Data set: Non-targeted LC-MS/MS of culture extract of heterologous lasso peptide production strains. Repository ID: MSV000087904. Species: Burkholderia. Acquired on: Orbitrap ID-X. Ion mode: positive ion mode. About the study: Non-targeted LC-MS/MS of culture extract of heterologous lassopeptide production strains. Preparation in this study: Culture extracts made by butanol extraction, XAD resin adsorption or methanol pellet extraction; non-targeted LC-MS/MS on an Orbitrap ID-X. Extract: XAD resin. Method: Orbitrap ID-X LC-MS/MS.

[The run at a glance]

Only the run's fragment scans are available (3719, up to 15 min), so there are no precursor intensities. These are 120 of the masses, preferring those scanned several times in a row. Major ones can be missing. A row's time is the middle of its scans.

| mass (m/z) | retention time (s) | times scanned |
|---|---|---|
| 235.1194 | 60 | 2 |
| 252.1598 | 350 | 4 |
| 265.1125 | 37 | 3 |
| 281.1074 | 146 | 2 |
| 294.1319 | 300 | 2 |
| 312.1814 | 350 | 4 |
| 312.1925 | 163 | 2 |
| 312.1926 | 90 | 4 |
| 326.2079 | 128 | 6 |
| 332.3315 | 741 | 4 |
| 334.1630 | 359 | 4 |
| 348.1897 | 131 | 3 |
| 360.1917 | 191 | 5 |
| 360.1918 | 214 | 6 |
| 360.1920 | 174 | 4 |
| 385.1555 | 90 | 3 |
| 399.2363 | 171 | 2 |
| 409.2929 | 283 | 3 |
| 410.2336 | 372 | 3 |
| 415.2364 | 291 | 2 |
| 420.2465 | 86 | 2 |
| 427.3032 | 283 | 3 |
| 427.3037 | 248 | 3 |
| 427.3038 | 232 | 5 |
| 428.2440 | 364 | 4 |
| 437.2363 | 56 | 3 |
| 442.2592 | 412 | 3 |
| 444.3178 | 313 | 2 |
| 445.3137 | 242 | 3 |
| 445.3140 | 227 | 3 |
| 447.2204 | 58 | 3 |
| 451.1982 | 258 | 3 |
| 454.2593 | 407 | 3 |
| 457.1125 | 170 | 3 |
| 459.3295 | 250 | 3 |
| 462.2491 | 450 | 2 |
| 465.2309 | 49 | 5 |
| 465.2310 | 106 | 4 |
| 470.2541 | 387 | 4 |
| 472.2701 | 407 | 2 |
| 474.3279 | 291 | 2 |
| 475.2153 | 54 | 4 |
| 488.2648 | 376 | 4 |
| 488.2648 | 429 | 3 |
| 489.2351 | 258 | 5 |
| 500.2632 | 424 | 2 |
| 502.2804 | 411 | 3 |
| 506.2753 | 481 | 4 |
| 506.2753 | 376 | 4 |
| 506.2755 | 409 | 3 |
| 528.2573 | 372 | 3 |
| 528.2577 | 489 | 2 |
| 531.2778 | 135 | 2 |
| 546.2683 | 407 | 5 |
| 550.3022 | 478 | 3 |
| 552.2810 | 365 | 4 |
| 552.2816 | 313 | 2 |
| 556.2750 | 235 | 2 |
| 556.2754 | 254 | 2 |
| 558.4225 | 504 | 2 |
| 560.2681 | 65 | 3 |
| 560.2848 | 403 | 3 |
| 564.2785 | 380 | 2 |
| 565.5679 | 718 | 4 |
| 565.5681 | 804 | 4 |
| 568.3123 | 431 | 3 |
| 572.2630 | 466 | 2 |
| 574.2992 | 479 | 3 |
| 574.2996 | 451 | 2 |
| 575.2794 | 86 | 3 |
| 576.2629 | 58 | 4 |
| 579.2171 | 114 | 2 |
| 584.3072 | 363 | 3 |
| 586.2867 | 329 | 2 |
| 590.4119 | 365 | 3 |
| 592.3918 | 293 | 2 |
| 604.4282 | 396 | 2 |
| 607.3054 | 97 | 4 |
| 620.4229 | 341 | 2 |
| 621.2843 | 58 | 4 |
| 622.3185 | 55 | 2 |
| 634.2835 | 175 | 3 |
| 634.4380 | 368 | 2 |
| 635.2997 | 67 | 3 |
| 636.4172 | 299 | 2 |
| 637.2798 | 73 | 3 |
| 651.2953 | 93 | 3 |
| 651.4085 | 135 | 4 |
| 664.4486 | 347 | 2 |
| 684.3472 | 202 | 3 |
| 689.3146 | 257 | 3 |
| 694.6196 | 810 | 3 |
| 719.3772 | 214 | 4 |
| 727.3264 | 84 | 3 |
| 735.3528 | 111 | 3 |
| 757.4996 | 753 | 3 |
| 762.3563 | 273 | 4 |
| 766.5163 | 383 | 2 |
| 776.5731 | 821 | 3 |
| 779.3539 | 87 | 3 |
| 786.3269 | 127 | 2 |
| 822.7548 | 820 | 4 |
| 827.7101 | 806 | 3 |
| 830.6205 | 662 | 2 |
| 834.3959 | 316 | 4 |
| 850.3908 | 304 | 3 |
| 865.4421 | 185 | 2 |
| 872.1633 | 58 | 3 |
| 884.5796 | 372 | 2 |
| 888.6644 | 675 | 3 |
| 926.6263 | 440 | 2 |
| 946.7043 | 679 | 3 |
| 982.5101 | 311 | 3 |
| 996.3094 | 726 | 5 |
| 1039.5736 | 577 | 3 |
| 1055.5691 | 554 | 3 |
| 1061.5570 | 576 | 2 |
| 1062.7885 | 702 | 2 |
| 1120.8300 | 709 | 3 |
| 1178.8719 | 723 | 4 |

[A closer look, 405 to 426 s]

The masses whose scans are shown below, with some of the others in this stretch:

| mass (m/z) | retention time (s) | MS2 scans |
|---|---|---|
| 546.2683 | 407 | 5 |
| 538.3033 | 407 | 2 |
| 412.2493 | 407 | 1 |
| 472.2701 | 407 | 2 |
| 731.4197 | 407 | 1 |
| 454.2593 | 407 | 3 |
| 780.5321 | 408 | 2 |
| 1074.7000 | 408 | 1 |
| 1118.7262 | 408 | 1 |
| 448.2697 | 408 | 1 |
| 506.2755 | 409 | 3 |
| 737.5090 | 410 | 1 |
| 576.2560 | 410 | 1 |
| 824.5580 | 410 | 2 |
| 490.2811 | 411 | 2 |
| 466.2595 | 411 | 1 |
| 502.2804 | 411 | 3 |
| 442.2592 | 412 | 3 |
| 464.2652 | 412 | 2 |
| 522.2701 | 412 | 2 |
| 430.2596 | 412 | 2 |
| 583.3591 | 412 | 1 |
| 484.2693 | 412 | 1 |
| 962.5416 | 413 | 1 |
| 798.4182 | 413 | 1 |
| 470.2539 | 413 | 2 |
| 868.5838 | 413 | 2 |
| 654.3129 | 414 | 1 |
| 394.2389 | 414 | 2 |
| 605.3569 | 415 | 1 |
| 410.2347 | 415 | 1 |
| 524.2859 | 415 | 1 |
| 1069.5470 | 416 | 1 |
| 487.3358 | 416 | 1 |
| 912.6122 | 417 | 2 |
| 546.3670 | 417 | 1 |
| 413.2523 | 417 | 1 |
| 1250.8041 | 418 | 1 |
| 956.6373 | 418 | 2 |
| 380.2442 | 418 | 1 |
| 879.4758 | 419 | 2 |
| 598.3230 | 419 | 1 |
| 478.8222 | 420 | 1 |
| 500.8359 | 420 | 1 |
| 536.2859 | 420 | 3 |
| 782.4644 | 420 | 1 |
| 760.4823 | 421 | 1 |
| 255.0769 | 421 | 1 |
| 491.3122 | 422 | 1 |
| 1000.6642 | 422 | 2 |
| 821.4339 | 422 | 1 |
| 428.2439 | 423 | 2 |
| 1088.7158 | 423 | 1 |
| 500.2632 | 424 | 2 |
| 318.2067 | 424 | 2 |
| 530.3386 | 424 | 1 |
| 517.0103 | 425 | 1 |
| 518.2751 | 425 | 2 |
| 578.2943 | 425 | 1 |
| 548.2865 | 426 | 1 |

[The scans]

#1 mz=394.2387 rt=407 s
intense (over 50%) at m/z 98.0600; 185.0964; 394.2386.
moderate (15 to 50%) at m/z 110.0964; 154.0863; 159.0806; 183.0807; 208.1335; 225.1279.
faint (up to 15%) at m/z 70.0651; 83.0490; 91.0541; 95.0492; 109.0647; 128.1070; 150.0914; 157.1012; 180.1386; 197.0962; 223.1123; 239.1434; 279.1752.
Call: Ion formula C25H32NO3+; adduct and structure open. Another ion of the same compound would help confirm this.
Fragment ions:
  m/z 70.0651 C4H8N+
  m/z 83.0490 C5H7O+
  m/z 91.0541 C7H7+
  m/z 95.0492 C6H7O+
  m/z 98.0600 C5H8NO+
  m/z 109.0647 C7H9O+
  m/z 110.0964 C7H12N+
  m/z 128.1070 C7H14NO+
  m/z 150.0914 C9H12NO+
  m/z 154.0863 C8H12NO2+
  m/z 157.1012 C12H13+
  m/z 159.0806 C11H11O+
  m/z 180.1386 C11H18NO+
  m/z 183.0807 C13H11O+
  m/z 185.0964 C13H13O+
  m/z 197.0962 C14H13O+
  m/z 208.1335 C12H18NO2+
  m/z 223.1123 C16H15O+
  m/z 225.1279 C16H17O+
  m/z 239.1434 C17H19O+
  m/z 279.1752 C20H23O+
  m/z 394.2386 precursor

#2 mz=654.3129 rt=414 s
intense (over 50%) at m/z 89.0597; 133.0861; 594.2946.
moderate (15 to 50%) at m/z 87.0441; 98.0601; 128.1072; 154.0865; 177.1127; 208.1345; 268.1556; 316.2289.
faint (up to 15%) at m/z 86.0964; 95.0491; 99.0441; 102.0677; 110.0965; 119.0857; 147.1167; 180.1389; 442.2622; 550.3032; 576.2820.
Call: Likely formula C33H43N5O9 ([M+H]+, ion C33H44N5O9+). This scan alone may not settle the call.
Fragment ions:
  m/z 86.0964 C5H12N+
  m/z 87.0441 C4H7O2+
  m/z 95.0491 C6H7O+
  m/z 98.0601 C5H8NO+
  m/z 99.0441 C5H7O2+
  m/z 110.0965 C7H12N+
  m/z 119.0857 C9H11+
  m/z 128.1072 C7H14NO+
  m/z 147.1167 C11H15+
  m/z 154.0865 C8H12NO2+
  m/z 180.1389 C11H18NO+
  m/z 576.2820 C31H38N5O6+ (loss of C2H6O3)

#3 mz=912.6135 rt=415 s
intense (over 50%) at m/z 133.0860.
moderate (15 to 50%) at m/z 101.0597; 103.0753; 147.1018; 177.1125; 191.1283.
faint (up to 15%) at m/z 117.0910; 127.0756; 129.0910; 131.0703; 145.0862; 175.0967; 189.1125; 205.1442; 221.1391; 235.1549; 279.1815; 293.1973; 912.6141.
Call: Low-mass fragments fit 147.1018 C7H15O3+, 131.0703 C6H11O3+, 129.0910 C7H13O2+, 103.0753 C5H11O2+, 101.0597 C5H9O2+. Formula: undetermined. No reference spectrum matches.

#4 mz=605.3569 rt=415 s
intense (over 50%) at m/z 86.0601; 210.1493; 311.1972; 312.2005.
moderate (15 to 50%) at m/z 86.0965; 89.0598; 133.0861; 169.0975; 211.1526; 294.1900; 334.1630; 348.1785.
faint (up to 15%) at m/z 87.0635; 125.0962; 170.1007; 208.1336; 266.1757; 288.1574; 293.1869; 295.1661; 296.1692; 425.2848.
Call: Best ion formula, uncertain: C31H49N4O8+.
Fragment ions:
  m/z 86.0601 C4H8NO+
  m/z 86.0965 C5H12N+
  m/z 125.0962 C8H13O+
  m/z 169.0975 C8H13N2O2+
  m/z 208.1336 C12H18NO2+
  m/z 210.1493 C12H20NO2+
  m/z 266.1757 C15H24NO3+
  m/z 293.1869 C16H25N2O3+
  m/z 295.1661 C15H23N2O4+
  m/z 311.1972 C16H27N2O4+
  m/z 425.2848 C19H41N2O8+

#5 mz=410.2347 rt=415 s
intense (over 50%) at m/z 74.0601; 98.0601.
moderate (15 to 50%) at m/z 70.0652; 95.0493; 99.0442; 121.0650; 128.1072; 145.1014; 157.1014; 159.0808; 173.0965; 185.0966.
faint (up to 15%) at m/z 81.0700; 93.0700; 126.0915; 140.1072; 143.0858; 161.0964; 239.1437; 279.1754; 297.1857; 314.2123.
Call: Low-mass fragments fit 157.1014 C12H13+, 145.1014 C11H13+, 143.0858 C11H11+, 140.1072 C8H14NO+, 128.1072 C7H14NO+, 126.0915 C7H12NO+, 121.0650 C8H9O+, 99.0442 C5H7O2+, 98.0601 C5H8NO+, 95.0493 C6H7O+, 93.0700 C7H9+, 81.0700 C6H9+, 74.0601 C3H8NO+, 70.0652 C4H8N+. Possible markers: 70.0652 (proline immonium). Candidate ion formulas, none certain: C25H32NO4+ 0.38. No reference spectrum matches.

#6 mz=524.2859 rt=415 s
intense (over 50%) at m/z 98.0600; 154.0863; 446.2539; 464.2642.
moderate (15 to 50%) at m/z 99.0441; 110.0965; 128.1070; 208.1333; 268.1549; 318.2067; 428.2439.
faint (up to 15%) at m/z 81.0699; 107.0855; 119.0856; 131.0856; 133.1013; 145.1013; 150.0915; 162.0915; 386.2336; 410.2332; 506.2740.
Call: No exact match. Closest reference: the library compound, CC(=O)OC(C)C=CC(=O)NC1CC(C)C(CC=C(C)C=CC2OC(C)(O)CC3(CO3)C2O)OC1C ([M+H-H2O]+ 490.2799), shifted by +34.0055 (+H2O2). Ion formula C27H42NO9+. The scaffold is a hypothesis.
Fragment ions:
  m/z 81.0699 C6H9+
  m/z 98.0600 C5H8NO+
  m/z 99.0441 C5H7O2+
  m/z 107.0855 C8H11+
  m/z 110.0965 C7H12N+
  m/z 119.0856 C9H11+
  m/z 128.1070 C7H14NO+
  m/z 131.0856 C10H11+
  m/z 145.1013 C11H13+
  m/z 154.0863 C8H12NO2+
  m/z 162.0915 C10H12NO+
  m/z 208.1333 C12H18NO2+
  m/z 268.1549 C14H22NO4+
  m/z 318.2067 C19H28NO3+
  m/z 428.2439 C25H34NO5+
  m/z 446.2539 C25H36NO6+ (loss of C2H6O3)
  m/z 464.2642 C25H38NO7+ (loss of C2H4O2)
  m/z 506.2740 C27H40NO8+ (loss of H2O)

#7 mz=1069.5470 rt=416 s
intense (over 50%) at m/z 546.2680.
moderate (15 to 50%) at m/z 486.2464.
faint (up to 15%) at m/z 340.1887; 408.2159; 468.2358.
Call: Ion formula C54H82N2NaO18+; adduct and structure open. Another ion of the same compound would help confirm this. Much of the strong signal is not assigned to this ion.

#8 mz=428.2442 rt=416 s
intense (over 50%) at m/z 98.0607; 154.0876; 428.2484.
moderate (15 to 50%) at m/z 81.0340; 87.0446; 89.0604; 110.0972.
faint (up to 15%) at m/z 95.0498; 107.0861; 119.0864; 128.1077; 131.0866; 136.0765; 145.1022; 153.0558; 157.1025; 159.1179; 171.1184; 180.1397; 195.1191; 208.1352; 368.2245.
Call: Low-mass fragments fit 128.1077 C7H14NO+, 107.0861 C8H11+, 98.0607 C5H8NO+, 95.0498 C6H7O+, 89.0604 C4H9O2+, 87.0446 C4H7O2+, 81.0340 C5H5O+. Possible markers: 89.0604 (polyethylene glycol unit). Formula: undetermined. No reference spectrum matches.

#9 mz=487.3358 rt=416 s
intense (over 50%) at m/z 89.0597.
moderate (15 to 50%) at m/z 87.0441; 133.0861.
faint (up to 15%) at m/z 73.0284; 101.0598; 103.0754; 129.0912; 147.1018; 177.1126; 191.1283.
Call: Low-mass fragments fit 147.1018 C7H15O3+, 103.0754 C5H11O2+, 101.0598 C5H9O2+, 89.0597 C4H9O2+, 87.0441 C4H7O2+, 73.0284 C3H5O2+. Possible markers: 89.0597 (polyethylene glycol unit). Formula: undetermined. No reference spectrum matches.

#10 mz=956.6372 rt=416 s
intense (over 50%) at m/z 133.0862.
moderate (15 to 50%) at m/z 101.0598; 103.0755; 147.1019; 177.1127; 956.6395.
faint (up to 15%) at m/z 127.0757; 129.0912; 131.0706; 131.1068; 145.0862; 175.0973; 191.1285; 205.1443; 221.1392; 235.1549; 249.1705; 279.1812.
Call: Low-mass fragments fit 147.1019 C7H15O3+, 131.0706 C6H11O3+, 129.0912 C7H13O2+, 103.0755 C5H11O2+, 101.0598 C5H9O2+. Formula: undetermined. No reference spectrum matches.

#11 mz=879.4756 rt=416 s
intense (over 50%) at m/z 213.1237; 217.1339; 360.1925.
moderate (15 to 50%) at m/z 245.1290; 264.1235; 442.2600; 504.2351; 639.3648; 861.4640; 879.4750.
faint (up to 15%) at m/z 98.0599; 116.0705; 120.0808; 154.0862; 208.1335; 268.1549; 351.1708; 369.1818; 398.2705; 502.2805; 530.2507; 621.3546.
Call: Precursor loses H2O to 861.4640. Low-mass fragments fit 154.0862 C8H12NO2+, 120.0808 C8H10N+, 116.0705 C5H10NO2+, 98.0599 C5H8NO+. Formula: undetermined. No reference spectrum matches.

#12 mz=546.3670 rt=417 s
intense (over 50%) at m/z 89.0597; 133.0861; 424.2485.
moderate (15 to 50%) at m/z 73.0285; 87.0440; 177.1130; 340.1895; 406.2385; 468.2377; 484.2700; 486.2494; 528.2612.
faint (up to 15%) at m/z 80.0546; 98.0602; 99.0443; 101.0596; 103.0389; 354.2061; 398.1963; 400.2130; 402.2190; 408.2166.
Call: Low-mass fragments fit 103.0389 C4H7O3+, 101.0596 C5H9O2+, 99.0443 C5H7O2+, 98.0602 C5H8NO+, 89.0597 C4H9O2+, 87.0440 C4H7O2+, 73.0285 C3H5O2+. Possible markers: 89.0597 (polyethylene glycol unit). Formula: undetermined. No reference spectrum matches.

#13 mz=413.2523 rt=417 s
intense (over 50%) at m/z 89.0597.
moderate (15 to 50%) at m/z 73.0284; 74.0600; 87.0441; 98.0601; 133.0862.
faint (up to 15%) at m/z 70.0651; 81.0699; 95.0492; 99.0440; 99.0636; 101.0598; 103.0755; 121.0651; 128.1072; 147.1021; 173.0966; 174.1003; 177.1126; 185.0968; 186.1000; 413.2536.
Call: Low-mass fragments fit 147.1021 C7H15O3+, 128.1072 C7H14NO+, 121.0651 C8H9O+, 103.0755 C5H11O2+, 101.0598 C5H9O2+, 99.0440 C5H7O2+, 98.0601 C5H8NO+, 95.0492 C6H7O+, 89.0597 C4H9O2+, 87.0441 C4H7O2+, 81.0699 C6H9+, 74.0600 C3H8NO+, 73.0284 C3H5O2+, 70.0651 C4H8N+. Possible markers: 89.0597 (polyethylene glycol unit). Formula: undetermined. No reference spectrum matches.

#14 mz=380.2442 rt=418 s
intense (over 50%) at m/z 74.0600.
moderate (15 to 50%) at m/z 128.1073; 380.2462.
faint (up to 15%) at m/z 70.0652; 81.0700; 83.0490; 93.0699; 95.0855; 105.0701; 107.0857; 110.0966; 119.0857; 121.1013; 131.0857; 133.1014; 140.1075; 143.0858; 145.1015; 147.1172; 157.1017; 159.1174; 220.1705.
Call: Ion formula C21H34NO5+; adduct and structure open.
Fragment ions:
  m/z 70.0652 C4H8N+
  m/z 74.0600 C3H8NO+
  m/z 81.0700 C6H9+
  m/z 83.0490 C5H7O+
  m/z 93.0699 C7H9+
  m/z 95.0855 C7H11+
  m/z 105.0701 C8H9+
  m/z 107.0857 C8H11+
  m/z 110.0966 C7H12N+
  m/z 119.0857 C9H11+
  m/z 121.1013 C9H13+
  m/z 128.1073 C7H14NO+
  m/z 131.0857 C10H11+
  m/z 140.1075 C8H14NO+
  m/z 143.0858 C11H11+
  m/z 145.1015 C11H13+
  m/z 147.1172 C11H15+
  m/z 157.1017 C12H13+
  m/z 159.1174 C12H15+
  m/z 220.1705 C14H22NO+
  m/z 380.2462 precursor

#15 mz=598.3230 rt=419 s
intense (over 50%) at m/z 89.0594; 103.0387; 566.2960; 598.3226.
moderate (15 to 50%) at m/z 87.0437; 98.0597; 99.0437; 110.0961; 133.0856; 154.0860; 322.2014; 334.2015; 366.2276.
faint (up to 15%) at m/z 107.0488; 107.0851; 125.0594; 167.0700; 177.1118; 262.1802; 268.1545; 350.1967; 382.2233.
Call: Best ion formula, uncertain: C30H48NO11+.
Fragment ions:
  m/z 87.0437 C4H7O2+
  m/z 89.0594 C4H9O2+
  m/z 98.0597 C5H8NO+
  m/z 99.0437 C5H7O2+
  m/z 103.0387 C4H7O3+
  m/z 107.0488 C7H7O+
  m/z 107.0851 C8H11+
  m/z 110.0961 C7H12N+
  m/z 125.0594 C7H9O2+
  m/z 154.0860 C8H12NO2+
  m/z 167.0700 C9H11O3+
  m/z 177.1118 C8H17O4+
  m/z 262.1802 C16H24NO2+
  m/z 268.1545 C14H22NO4+
  m/z 322.2014 C18H28NO4+
  m/z 334.2015 C19H28NO4+
  m/z 350.1967 C19H28NO5+
  m/z 366.2276 C20H32NO5+
  m/z 382.2233 C20H32NO6+
  m/z 566.2960 C29H44NO10+ (loss of CH4O)
  m/z 598.3226 precursor

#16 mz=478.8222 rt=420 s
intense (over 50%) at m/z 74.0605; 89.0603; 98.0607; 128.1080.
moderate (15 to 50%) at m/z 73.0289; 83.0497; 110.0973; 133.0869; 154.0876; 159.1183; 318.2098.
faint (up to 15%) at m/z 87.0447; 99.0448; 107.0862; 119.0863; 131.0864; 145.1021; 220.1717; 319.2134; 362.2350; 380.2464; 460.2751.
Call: Low-mass fragments fit 119.0863 C9H11+, 107.0862 C8H11+, 99.0448 C5H7O2+, 98.0607 C5H8NO+, 89.0603 C4H9O2+, 87.0447 C4H7O2+, 83.0497 C5H7O+, 74.0605 C3H8NO+, 73.0289 C3H5O2+. Possible markers: 89.0603 (polyethylene glycol unit). Formula: undetermined. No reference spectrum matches.

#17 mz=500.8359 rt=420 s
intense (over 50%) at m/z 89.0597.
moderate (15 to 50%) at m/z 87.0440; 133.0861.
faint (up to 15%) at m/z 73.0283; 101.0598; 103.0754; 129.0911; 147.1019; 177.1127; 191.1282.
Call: Low-mass fragments fit 147.1019 C7H15O3+, 103.0754 C5H11O2+, 101.0598 C5H9O2+, 89.0597 C4H9O2+, 87.0440 C4H7O2+, 73.0283 C3H5O2+. Possible markers: 89.0597 (polyethylene glycol unit). Formula: undetermined. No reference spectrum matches.

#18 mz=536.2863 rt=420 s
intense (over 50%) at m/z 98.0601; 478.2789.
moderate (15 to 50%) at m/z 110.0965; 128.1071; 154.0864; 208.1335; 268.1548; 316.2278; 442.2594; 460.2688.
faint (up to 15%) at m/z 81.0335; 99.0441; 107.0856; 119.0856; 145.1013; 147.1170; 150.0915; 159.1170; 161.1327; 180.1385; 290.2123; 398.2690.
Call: [M+H]+ of C28H41NO9; a weak lead is Thailanstatin A, CC(=O)OC(C)C=CC(=O)NC1CC(C)C(CC=C(C)C=CC2OC(CC(=O)O)CC3(CO3)C2O)OC1C or something close to it.
Fragment ions:
  m/z 81.0335 C5H5O+
  m/z 98.0601 C5H8NO+
  m/z 99.0441 C5H7O2+
  m/z 107.0856 C8H11+
  m/z 110.0965 C7H12N+
  m/z 119.0856 C9H11+
  m/z 128.1071 C7H14NO+
  m/z 145.1013 C11H13+
  m/z 147.1170 C11H15+
  m/z 150.0915 C9H12NO+
  m/z 154.0864 C8H12NO2+
  m/z 159.1170 C12H15+
  m/z 161.1327 C12H17+
  m/z 180.1385 C11H18NO+
  m/z 208.1335 C12H18NO2+
  m/z 268.1548 C14H22NO4+
  m/z 290.2123 C18H28NO2+
  m/z 316.2278 C20H30NO2+
  m/z 398.2690 C25H36NO3+
  m/z 442.2594 C26H36NO5+ (loss of C2H6O4)
  m/z 460.2688 C26H38NO6+ (loss of C2H4O3)
  m/z 478.2789 C26H40NO7+ (loss of C2H2O2)

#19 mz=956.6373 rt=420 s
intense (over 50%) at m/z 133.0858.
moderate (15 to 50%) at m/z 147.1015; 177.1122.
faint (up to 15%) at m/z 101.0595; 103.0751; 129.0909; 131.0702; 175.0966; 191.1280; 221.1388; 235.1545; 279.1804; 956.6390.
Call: Low-mass fragments fit 147.1015 C7H15O3+, 131.0702 C6H11O3+, 129.0909 C7H13O2+, 101.0595 C5H9O2+. Formula: undetermined. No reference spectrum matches.

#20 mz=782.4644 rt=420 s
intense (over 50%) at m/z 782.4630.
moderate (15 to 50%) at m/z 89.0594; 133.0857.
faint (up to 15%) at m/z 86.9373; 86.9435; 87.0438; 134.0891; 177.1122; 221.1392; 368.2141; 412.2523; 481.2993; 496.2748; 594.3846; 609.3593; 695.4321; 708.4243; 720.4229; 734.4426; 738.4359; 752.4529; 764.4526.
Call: Precursor loses H2O to 764.4526, CH2O to 752.4529. Low-mass fragments fit 89.0594 C4H9O2+, 87.0438 C4H7O2+. Possible markers: 89.0594 (polyethylene glycol unit). Formula: undetermined. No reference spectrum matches.

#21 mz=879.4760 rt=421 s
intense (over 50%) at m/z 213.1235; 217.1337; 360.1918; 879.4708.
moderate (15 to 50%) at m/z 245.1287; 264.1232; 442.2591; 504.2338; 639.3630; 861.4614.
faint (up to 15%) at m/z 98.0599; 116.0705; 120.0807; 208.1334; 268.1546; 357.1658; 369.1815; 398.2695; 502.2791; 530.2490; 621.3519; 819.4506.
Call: Low-mass fragments fit 120.0807 C8H10N+, 116.0705 C5H10NO2+, 98.0599 C5H8NO+. Formula: undetermined. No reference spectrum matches.

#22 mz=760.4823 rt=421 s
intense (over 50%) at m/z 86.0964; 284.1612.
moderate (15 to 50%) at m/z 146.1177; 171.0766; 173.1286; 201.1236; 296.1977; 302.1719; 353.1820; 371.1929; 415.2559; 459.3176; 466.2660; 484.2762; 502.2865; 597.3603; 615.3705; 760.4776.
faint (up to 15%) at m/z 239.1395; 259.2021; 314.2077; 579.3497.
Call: Low-mass fragments fit 173.1286 C8H17N2O2+, 171.0766 C7H11N2O3+, 146.1177 C7H16NO2+, 86.0964 C5H12N+. Possible markers: 86.0964 (leucine or isoleucine immonium). Formula: undetermined. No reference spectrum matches.

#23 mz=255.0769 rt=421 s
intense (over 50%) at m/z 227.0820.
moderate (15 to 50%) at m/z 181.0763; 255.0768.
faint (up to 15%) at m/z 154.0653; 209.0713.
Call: Likely formula C14H10N2O3 ([M+H]+, ion C14H11N2O3+).
Fragment ions:
  m/z 154.0653 C11H8N+
  m/z 181.0763 C12H9N2+ (loss of C2H2O3)
  m/z 209.0713 C13H9N2O+ (loss of CH2O2)
  m/z 227.0820 C13H11N2O2+ (loss of CO)
  m/z 255.0768 precursor
Possible structures for C14H10N2O3 [M+H]+ (probability):
  9H-Pyrido(3,4-b)indole-3-carboxylic acid, 1-acetyl-, CC(=O)c1nc(C(=O)O)cc2c1[nH]c1ccccc12 15%
  O=C(O)c1cc2c([nH]c3ccccc32)c(C=CO)n1 (in silico) 5%
  5-methyl-4-oxo-1H-1,10-phenanthroline-2-carboxylic acid, Cc1cc2cccnc2c2[nH]c(C(=O)O)cc(=O)c12 3%
  not listed 77%

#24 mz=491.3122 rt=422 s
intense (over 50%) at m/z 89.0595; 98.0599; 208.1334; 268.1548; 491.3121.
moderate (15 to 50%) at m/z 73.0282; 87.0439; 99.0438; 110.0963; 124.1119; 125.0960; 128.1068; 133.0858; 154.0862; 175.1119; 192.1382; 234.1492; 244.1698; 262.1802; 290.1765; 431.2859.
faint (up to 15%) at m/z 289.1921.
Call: [M+H]+ of C27H42N2O6; a weak lead is CC(=O)OC(C)C=CC(=O)NC1CC(C)C(CC=C(C)C=CC2CC3(CO3)CC(CN)O2)OC1C or something close to it.
Fragment ions:
  m/z 73.0282 C3H5O2+
  m/z 87.0439 C4H7O2+
  m/z 98.0599 C5H8NO+
  m/z 99.0438 C5H7O2+
  m/z 110.0963 C7H12N+
  m/z 124.1119 C8H14N+
  m/z 125.0960 C8H13O+
  m/z 128.1068 C7H14NO+
  m/z 154.0862 C8H12NO2+
  m/z 175.1119 C12H15O+
  m/z 192.1382 C12H18NO+
  m/z 208.1334 C12H18NO2+
  m/z 234.1492 C14H20NO2+
  m/z 244.1698 C16H22NO+
  m/z 262.1802 C16H24NO2+
  m/z 268.1548 C14H22NO4+
  m/z 289.1921 C17H25N2O2+
  m/z 290.1765 C17H24NO3+
  m/z 491.3121 precursor
Possible structures for C27H42N2O6 [M+H]+ (probability):
  CC(=O)OC(C)C=CC(=O)NC1CC(C)C(CC=C(C)C=CC2CC3(CO3)CC(CN)O2)OC1C 10%
  not listed 90%

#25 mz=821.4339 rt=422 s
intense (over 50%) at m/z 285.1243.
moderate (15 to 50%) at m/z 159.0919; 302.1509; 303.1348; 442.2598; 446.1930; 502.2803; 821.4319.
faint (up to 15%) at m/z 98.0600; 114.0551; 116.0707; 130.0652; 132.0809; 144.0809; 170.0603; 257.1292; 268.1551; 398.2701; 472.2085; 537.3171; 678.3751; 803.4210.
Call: Precursor loses H2O to 803.4210. Low-mass fragments fit 159.0919 C10H11N2+, 144.0809 C10H10N+, 130.0652 C9H8N+, 116.0707 C5H10NO2+, 114.0551 C5H8NO2+, 98.0600 C5H8NO+. Possible markers: 159.0919 (tryptophan immonium). Formula: undetermined. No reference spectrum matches.

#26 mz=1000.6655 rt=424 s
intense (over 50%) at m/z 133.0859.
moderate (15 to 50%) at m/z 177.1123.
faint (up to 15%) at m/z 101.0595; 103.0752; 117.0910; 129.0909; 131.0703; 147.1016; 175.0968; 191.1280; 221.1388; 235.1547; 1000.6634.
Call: Best ion formula, uncertain: C46H98NO21+.
Fragment ions:
  m/z 101.0595 C5H9O2+
  m/z 103.0752 C5H11O2+
  m/z 129.0909 C7H13O2+
  m/z 131.0703 C6H11O3+
  m/z 147.1016 C7H15O3+
  m/z 175.0968 C8H15O4+
  m/z 177.1123 C8H17O4+
  m/z 191.1280 C9H19O4+
  m/z 221.1388 C10H21O5+
  m/z 235.1547 C11H23O5+
  m/z 1000.6634 precursor

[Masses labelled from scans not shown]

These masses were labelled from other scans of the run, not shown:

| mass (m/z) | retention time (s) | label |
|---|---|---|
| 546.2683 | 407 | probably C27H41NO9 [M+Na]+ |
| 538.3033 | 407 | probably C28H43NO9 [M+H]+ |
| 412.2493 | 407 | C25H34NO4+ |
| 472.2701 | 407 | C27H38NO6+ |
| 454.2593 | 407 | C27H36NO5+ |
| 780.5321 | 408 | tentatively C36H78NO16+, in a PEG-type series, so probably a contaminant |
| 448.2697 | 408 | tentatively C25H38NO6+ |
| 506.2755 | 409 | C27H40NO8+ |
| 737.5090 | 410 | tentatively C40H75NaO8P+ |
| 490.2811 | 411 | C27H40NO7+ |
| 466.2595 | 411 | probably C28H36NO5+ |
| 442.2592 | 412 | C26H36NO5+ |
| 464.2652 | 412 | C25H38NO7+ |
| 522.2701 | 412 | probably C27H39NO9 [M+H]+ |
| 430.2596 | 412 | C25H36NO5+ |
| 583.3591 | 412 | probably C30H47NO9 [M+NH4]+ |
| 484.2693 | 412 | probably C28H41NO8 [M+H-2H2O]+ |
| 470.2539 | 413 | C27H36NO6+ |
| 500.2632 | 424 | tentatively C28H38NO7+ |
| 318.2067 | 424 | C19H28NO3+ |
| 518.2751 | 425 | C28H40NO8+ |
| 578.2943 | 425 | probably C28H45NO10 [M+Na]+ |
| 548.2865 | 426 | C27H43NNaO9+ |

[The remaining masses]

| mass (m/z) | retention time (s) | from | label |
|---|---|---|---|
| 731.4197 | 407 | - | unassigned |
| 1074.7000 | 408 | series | likely a PEG-type polymer or detergent, in a series 44.026 Da apart in neutral mass |
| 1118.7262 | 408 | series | likely a PEG-type polymer or detergent, in a series 44.026 Da apart in neutral mass |
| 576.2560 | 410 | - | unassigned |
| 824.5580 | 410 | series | likely a PEG-type polymer or detergent, in a series 44.026 Da apart in neutral mass |
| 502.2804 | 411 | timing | probably [M+H-2H2O]+ of the molecule that gives 538.3033 (C28H43NO9) |
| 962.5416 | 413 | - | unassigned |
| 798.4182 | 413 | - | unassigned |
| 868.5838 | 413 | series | likely a PEG-type polymer or detergent, in a series 44.026 Da apart in neutral mass |
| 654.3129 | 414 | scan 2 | probably C33H43N5O9 [M+H]+ |
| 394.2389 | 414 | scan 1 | probably C25H32NO3+ |
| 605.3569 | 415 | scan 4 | tentatively C31H49N4O8+ |
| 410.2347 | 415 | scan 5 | unassigned |
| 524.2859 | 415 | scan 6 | C27H42NO9+ |
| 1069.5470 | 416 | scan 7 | probably C54H82N2NaO18+ (the spectrum may be mixed) |
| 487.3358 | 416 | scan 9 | unassigned |
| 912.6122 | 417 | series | likely a PEG-type polymer or detergent, in a series 44.026 Da apart in neutral mass |
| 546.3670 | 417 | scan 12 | unassigned |
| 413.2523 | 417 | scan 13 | unassigned |
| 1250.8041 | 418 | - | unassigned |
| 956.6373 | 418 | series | likely a PEG-type polymer or detergent, in a series 44.026 Da apart in neutral mass |
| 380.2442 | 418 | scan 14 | C21H34NO5+ |
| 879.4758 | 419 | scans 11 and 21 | unassigned |
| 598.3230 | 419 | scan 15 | tentatively C30H48NO11+ |
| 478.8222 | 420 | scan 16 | unassigned |
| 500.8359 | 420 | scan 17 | unassigned |
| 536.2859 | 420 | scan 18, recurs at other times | tentatively Thailanstatin A or an isomer, C28H41NO9 [M+H]+ (perhaps background, or a peak's tail) |
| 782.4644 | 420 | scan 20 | unassigned |
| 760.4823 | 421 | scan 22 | unassigned |
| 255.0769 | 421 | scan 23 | probably C14H10N2O3 [M+H]+ |
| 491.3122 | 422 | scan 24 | tentatively CC(=O)OC(C)C=CC(=O)NC1CC(C)C(CC=C(C)C=CC2CC3(CO3)CC(CN)O2)OC1C or an isomer, C27H42N2O6 [M+H]+ |
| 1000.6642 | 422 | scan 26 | tentatively C46H98NO21+, in a PEG-type series, so probably a contaminant |
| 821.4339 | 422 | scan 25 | unassigned |
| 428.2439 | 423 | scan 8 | unassigned |
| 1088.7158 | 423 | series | likely a PEG-type polymer or detergent, in a series 44.026 Da apart in neutral mass |
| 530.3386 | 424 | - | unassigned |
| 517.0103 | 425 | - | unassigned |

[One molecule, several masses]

- At 407 s, 2 masses probably come from one molecule, C28H43NO9: 538.3033 [M+H]+ and 502.2804 [M+H-2H2O]+.